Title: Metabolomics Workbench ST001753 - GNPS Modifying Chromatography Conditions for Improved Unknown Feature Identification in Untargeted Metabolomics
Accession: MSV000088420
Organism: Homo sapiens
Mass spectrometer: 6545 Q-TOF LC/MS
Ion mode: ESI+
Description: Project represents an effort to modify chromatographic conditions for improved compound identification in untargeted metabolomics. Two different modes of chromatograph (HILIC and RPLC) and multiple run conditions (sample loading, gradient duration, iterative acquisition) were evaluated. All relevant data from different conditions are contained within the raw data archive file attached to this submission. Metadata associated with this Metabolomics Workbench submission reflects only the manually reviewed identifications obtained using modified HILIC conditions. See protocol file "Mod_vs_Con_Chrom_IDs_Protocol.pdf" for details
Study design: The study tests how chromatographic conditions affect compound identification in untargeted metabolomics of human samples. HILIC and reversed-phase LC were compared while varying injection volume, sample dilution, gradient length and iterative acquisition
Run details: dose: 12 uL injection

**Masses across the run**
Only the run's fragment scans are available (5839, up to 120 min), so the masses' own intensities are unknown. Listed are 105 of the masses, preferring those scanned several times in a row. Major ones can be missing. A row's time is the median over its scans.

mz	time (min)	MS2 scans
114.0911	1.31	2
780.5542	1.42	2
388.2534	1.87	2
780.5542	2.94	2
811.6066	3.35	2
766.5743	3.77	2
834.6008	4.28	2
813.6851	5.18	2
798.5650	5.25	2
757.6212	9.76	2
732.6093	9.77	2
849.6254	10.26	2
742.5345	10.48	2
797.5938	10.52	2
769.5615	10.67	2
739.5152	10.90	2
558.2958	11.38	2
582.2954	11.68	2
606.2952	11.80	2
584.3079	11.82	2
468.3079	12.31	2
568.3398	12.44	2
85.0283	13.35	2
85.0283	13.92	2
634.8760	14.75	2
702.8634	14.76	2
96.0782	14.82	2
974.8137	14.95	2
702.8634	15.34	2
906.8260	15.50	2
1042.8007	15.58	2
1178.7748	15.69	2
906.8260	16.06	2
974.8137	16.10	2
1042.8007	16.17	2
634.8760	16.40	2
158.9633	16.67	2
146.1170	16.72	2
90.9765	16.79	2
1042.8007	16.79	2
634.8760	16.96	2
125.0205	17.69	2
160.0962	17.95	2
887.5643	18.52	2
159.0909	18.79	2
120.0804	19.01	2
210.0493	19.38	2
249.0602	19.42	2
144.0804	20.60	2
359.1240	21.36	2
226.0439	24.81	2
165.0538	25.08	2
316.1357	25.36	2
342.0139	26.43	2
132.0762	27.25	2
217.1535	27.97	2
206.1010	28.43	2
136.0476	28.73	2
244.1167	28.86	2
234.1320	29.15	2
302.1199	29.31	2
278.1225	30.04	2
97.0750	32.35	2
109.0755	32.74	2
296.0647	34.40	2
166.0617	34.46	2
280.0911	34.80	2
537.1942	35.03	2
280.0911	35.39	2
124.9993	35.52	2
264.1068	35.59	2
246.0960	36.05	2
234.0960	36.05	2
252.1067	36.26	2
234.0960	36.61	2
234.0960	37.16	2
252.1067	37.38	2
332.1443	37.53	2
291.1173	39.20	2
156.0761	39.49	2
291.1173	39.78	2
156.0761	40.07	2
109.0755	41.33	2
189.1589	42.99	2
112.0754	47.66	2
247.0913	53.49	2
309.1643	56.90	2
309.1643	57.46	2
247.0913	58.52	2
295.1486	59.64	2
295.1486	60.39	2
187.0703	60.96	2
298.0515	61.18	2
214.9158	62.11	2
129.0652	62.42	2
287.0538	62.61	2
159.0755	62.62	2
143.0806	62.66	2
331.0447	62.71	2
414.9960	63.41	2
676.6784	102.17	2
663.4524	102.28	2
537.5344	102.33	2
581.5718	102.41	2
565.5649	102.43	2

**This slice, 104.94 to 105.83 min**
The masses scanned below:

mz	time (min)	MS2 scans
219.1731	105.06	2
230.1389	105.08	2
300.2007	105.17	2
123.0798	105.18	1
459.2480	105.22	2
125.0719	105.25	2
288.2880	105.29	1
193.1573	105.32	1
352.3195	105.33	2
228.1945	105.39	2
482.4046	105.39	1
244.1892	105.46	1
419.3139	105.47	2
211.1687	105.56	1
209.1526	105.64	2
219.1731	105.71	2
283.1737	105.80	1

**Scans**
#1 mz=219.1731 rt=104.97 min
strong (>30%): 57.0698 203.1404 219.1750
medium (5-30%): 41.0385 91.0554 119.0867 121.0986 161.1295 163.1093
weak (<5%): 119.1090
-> The ion is C15H23O+. This scan alone may not settle the call.

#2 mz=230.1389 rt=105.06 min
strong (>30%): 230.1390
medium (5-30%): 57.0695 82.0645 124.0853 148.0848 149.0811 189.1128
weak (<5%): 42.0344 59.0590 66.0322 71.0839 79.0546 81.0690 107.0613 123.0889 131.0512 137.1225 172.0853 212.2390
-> The ion is C12H16N5+. (p = 0.98). Class: Diazines. This scan alone may not settle the call.
Peak formulas, by exact mass:
42.0344 C2H4N+
57.0695 C4H9+
79.0546 C6H7+
81.0690 C6H9+
82.0645 C5H8N+
107.0613 C6H7N2+
149.0811 C7H9N4+
189.1128 C10H13N4+
230.1390 C12H16N5+ (precursor)

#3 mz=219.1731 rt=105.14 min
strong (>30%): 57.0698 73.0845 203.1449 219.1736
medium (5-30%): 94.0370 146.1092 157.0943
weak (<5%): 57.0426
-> The ion is C15H23O+. (p = 0.96).
Peak formulas, by exact mass:
57.0698 C4H9+
146.1092 C11H14+•
219.1736 C15H23O+ (precursor)

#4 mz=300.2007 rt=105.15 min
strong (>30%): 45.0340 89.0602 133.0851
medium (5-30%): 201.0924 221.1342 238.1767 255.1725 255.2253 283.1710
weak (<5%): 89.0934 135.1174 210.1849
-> Likely Hexaethylene glycol, OCCOCCOCCOCCOCCOCCO (C12H26O7, [M+NH4]+). (p = 0.89).
Candidates for C12H26O7 [M+NH4]+, with the chance of each:
Hexaethylene glycol, OCCOCCOCCOCCOCCOCCO: 89%
something else: 11%
Peak formulas, by exact mass:
45.0340 C2H5O+
89.0602 C4H9O2+
133.0851 C6H13O3+

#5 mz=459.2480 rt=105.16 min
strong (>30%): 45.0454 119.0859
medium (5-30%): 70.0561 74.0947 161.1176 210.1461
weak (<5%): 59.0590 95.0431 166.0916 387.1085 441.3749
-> Fragments with one fitting formula: 161.1176 C8H17O3+, 119.0859 C9H11+.

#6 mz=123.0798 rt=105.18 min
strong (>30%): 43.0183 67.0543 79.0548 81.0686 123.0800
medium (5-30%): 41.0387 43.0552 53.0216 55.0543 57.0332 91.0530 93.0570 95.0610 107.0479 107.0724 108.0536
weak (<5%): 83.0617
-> Likely formula C8H10O ([M+H]+, ion C8H11O+). (p = 0.91).
Peak formulas, by exact mass:
41.0387 C3H5+
43.0183 C2H3O+
43.0552 C3H7+
55.0543 C4H7+
57.0332 C3H5O+
67.0543 C5H7+
79.0548 C6H7+
81.0686 C6H9+
91.0530 C7H7+
107.0479 C7H7O+
123.0800 C8H11O+ (precursor)

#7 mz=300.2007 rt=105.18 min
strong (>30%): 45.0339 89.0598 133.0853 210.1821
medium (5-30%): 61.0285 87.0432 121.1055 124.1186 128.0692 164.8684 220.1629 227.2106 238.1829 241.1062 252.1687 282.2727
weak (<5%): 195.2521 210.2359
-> Likely Hexaethylene glycol, OCCOCCOCCOCCOCCOCCO (C12H26O7, [M+NH4]+). (p = 0.85).
Candidates for C12H26O7 [M+NH4]+, with the chance of each:
Hexaethylene glycol, OCCOCCOCCOCCOCCOCCO: 85%
something else: 15%
Peak formulas, by exact mass:
45.0339 C2H5O+
61.0285 C2H5O2+
87.0432 C4H7O2+
89.0598 C4H9O2+
133.0853 C6H13O3+

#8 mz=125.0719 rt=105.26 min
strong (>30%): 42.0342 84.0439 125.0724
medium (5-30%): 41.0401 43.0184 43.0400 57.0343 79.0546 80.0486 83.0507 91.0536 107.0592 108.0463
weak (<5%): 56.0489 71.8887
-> Fragments with one fitting formula: 84.0439 C4H6NO+, 79.0546 C6H7+, 57.0343 C3H5O+, 43.0184 C2H3O+, 42.0342 C2H4N+.

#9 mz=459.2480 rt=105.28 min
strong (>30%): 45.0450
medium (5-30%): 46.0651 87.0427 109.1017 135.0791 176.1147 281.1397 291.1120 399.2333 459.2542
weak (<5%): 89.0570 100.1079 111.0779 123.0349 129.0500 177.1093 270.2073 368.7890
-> Fragments with one fitting formula: 109.1017 C8H13+, 46.0651 C2H8N+.

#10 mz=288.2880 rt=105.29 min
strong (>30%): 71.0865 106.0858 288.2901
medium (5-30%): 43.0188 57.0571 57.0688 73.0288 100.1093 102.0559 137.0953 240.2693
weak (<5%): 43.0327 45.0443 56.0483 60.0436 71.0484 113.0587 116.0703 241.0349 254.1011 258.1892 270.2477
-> The ion is C17H38NO2+. (p = 0.94). Class: Fatty Acyls.
Peak formulas, by exact mass:
43.0188 C2H3O+
56.0483 C3H6N+
57.0688 C4H9+
60.0436 C2H6NO+
71.0484 C4H7O+
71.0865 C5H11+
73.0288 C3H5O2+
106.0858 C4H12NO2+
240.2693 C16H34N+
288.2901 C17H38NO2+ (precursor)

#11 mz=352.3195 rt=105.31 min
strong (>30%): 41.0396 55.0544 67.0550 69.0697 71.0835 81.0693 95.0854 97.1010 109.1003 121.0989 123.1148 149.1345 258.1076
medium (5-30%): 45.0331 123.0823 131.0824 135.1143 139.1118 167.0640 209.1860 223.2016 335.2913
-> The ion is C22H42NO2+. (p = 0.91).
Peak formulas, by exact mass:
41.0396 C3H5+
45.0331 C2H5O+
55.0544 C4H7+
67.0550 C5H7+
69.0697 C5H9+
81.0693 C6H9+
95.0854 C7H11+
97.1010 C7H13+
109.1003 C8H13+
139.1118 C9H15O+

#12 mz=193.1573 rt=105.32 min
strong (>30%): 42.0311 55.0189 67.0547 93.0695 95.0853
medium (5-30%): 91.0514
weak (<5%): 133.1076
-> The ion is C13H21O+. (p = 0.94).
Peak formulas, by exact mass:
55.0189 C3H3O+
67.0547 C5H7+
93.0695 C7H9+
95.0853 C7H11+

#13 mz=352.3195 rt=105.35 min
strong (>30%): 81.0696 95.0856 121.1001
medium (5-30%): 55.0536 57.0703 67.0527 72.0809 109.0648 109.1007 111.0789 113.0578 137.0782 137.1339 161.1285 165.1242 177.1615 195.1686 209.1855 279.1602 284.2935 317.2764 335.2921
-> Tentative composition C22H42NO2+. (p = 0.86).
Peak formulas, by exact mass:
55.0536 C4H7+
57.0703 C4H9+
72.0809 C4H10N+
81.0696 C6H9+
95.0856 C7H11+
109.0648 C7H9O+
109.1007 C8H13+
121.1001 C9H13+
284.2935 C18H38NO+
335.2921 C22H39O2+

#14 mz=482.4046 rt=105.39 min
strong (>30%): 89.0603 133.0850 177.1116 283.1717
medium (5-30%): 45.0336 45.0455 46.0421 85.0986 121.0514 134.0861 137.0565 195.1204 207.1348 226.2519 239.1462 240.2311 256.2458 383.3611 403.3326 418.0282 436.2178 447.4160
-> Tentative composition C25H56NO7+. This scan alone may not settle the call. (p = 0.70).
Peak formulas, by exact mass:
45.0336 C2H5O+
226.2519 C15H32N+
240.2311 C15H30NO+

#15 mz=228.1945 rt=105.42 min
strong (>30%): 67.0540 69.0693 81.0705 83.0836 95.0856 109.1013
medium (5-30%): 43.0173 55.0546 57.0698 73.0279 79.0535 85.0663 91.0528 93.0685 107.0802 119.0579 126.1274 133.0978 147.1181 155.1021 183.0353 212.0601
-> Likely formula C13H25NO2 ([M+H]+, ion C13H26NO2+). (p = 0.79). Class: Fatty Acyls.
Peak formulas, by exact mass:
43.0173 C2H3O+
55.0546 C4H7+
57.0698 C4H9+
67.0540 C5H7+
69.0693 C5H9+
73.0279 C3H5O2+
79.0535 C6H7+
81.0705 C6H9+
95.0856 C7H11+
109.1013 C8H13+
126.1274 C8H16N+

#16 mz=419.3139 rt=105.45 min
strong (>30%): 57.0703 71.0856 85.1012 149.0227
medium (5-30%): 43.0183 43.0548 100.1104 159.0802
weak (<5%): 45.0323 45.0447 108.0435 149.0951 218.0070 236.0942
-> Formula candidates: C26H43O4+, score 0.87. Assuming C26H43O4+: assigned product ions: 159.0802 C11H11O+, 149.0951 C10H13O+, 149.0227 C8H5O3+, 85.1012 C6H13+, 71.0856 C5H11+, 57.0703 C4H9+, 43.0548 C3H7+, 43.0183 C2H3O+. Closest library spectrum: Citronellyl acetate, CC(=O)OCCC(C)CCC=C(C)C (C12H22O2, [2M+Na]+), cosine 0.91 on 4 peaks; too weak to name it.

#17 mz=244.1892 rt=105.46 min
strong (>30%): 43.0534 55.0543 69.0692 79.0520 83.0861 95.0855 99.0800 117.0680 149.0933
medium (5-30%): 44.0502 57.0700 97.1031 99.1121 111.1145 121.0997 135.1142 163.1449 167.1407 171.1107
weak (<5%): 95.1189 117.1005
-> Tentative composition C13H26NO3+. (p = 0.89).
Peak formulas, by exact mass:
43.0534 C3H7+
44.0502 C2H6N+
55.0543 C4H7+
57.0700 C4H9+
69.0692 C5H9+
83.0861 C6H11+
95.0855 C7H11+
99.0800 C6H11O+

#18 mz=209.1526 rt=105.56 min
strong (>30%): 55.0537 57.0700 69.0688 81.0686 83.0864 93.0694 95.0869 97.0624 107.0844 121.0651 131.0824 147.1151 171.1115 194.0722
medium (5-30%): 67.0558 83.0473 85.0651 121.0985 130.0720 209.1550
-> Likely formula C13H20O2 ([M+H]+, ion C13H21O2+). (p = 0.91). Class: Prenol lipids.
Peak formulas, by exact mass:
55.0537 C4H7+
57.0700 C4H9+
69.0688 C5H9+
81.0686 C6H9+
83.0864 C6H11+
85.0651 C5H9O+
93.0694 C7H9+
107.0844 C8H11+
121.0651 C8H9O+
209.1550 C13H21O2+ (precursor)

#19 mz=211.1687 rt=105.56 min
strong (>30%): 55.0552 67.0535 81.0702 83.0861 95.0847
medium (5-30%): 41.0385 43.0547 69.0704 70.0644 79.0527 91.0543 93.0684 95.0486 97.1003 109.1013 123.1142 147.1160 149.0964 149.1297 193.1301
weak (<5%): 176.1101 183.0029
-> The ion is C13H23O2+. (p = 1.00).
Peak formulas, by exact mass:
41.0385 C3H5+
43.0547 C3H7+
55.0552 C4H7+
67.0535 C5H7+
69.0704 C5H9+
81.0702 C6H9+
83.0861 C6H11+
91.0543 C7H7+
95.0486 C6H7O+
95.0847 C7H11+
97.1003 C7H13+
109.1013 C8H13+
147.1160 C11H15+
149.0964 C10H13O+

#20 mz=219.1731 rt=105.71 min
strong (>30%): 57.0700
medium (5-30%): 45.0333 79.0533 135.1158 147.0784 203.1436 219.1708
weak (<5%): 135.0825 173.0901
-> Likely formula C15H22O ([M+H]+, ion C15H23O+). (p = 0.71). Class: Benzene and substituted derivatives.
Candidates for C15H22O [M+H]+, with the chance of each:
3,5-Di-tert-butylbenzaldehyde, CC(C)(C)c1cc(C=O)cc(C(C)(C)C)c1: 31%
something else: 69%
Peak formulas, by exact mass:
45.0333 C2H5O+
57.0700 C4H9+
79.0533 C6H7+
135.1158 C10H15+
203.1436 C14H19O+

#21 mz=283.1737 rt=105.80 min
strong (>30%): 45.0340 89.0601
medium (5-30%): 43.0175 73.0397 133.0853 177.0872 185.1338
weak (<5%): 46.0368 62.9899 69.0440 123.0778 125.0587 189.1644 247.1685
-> Likely Hexaethylene glycol, OCCOCCOCCOCCOCCOCCO (C12H26O7, [M+H]+). (p = 0.71). Class: Organooxygen compounds. This scan alone may not settle the call.
Candidates for C12H26O7 [M+H]+, with the chance of each:
Hexaethylene glycol, OCCOCCOCCOCCOCCOCCO: 71%
something else: 29%
Peak formulas, by exact mass:
43.0175 C2H3O+
45.0340 C2H5O+
89.0601 C4H9O2+
125.0587 C7H9O2+
133.0853 C6H13O3+

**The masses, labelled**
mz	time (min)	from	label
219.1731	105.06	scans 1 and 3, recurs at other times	probably C15H23O+ (perhaps background, or a peak's tail)
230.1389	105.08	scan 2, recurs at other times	probably C12H16N5+ (perhaps background, or a peak's tail)
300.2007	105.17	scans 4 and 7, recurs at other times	likely Hexaethylene glycol, C12H26O7 [M+NH4]+, usually a lab contaminant (perhaps background, or a peak's tail)
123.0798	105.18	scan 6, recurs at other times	probably C8H10O [M+H]+ (perhaps background, or a peak's tail)
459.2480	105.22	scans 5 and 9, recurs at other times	unknown (perhaps background, or a peak's tail)
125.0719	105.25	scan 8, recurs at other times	unknown (perhaps background, or a peak's tail)
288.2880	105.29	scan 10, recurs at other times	C17H38NO2+ (perhaps background, or a peak's tail)
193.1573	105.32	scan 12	C13H21O+
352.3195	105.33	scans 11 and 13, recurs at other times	C22H42NO2+ (perhaps background, or a peak's tail)
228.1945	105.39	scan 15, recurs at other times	probably C13H25NO2 [M+H]+ (perhaps background, or a peak's tail)
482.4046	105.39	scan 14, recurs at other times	tentatively C25H56NO7+ (perhaps background, or a peak's tail)
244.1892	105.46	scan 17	tentatively C13H26NO3+
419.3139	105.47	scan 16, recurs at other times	unknown (perhaps background, or a peak's tail)
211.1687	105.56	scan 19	C13H23O2+
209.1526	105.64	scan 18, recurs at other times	probably C13H20O2 [M+H]+ (perhaps background, or a peak's tail)
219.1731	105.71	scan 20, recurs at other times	probably C15H22O [M+H]+ (perhaps background, or a peak's tail)
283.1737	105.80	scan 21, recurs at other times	likely Hexaethylene glycol, C12H26O7 [M+H]+, usually a lab contaminant (perhaps background, or a peak's tail)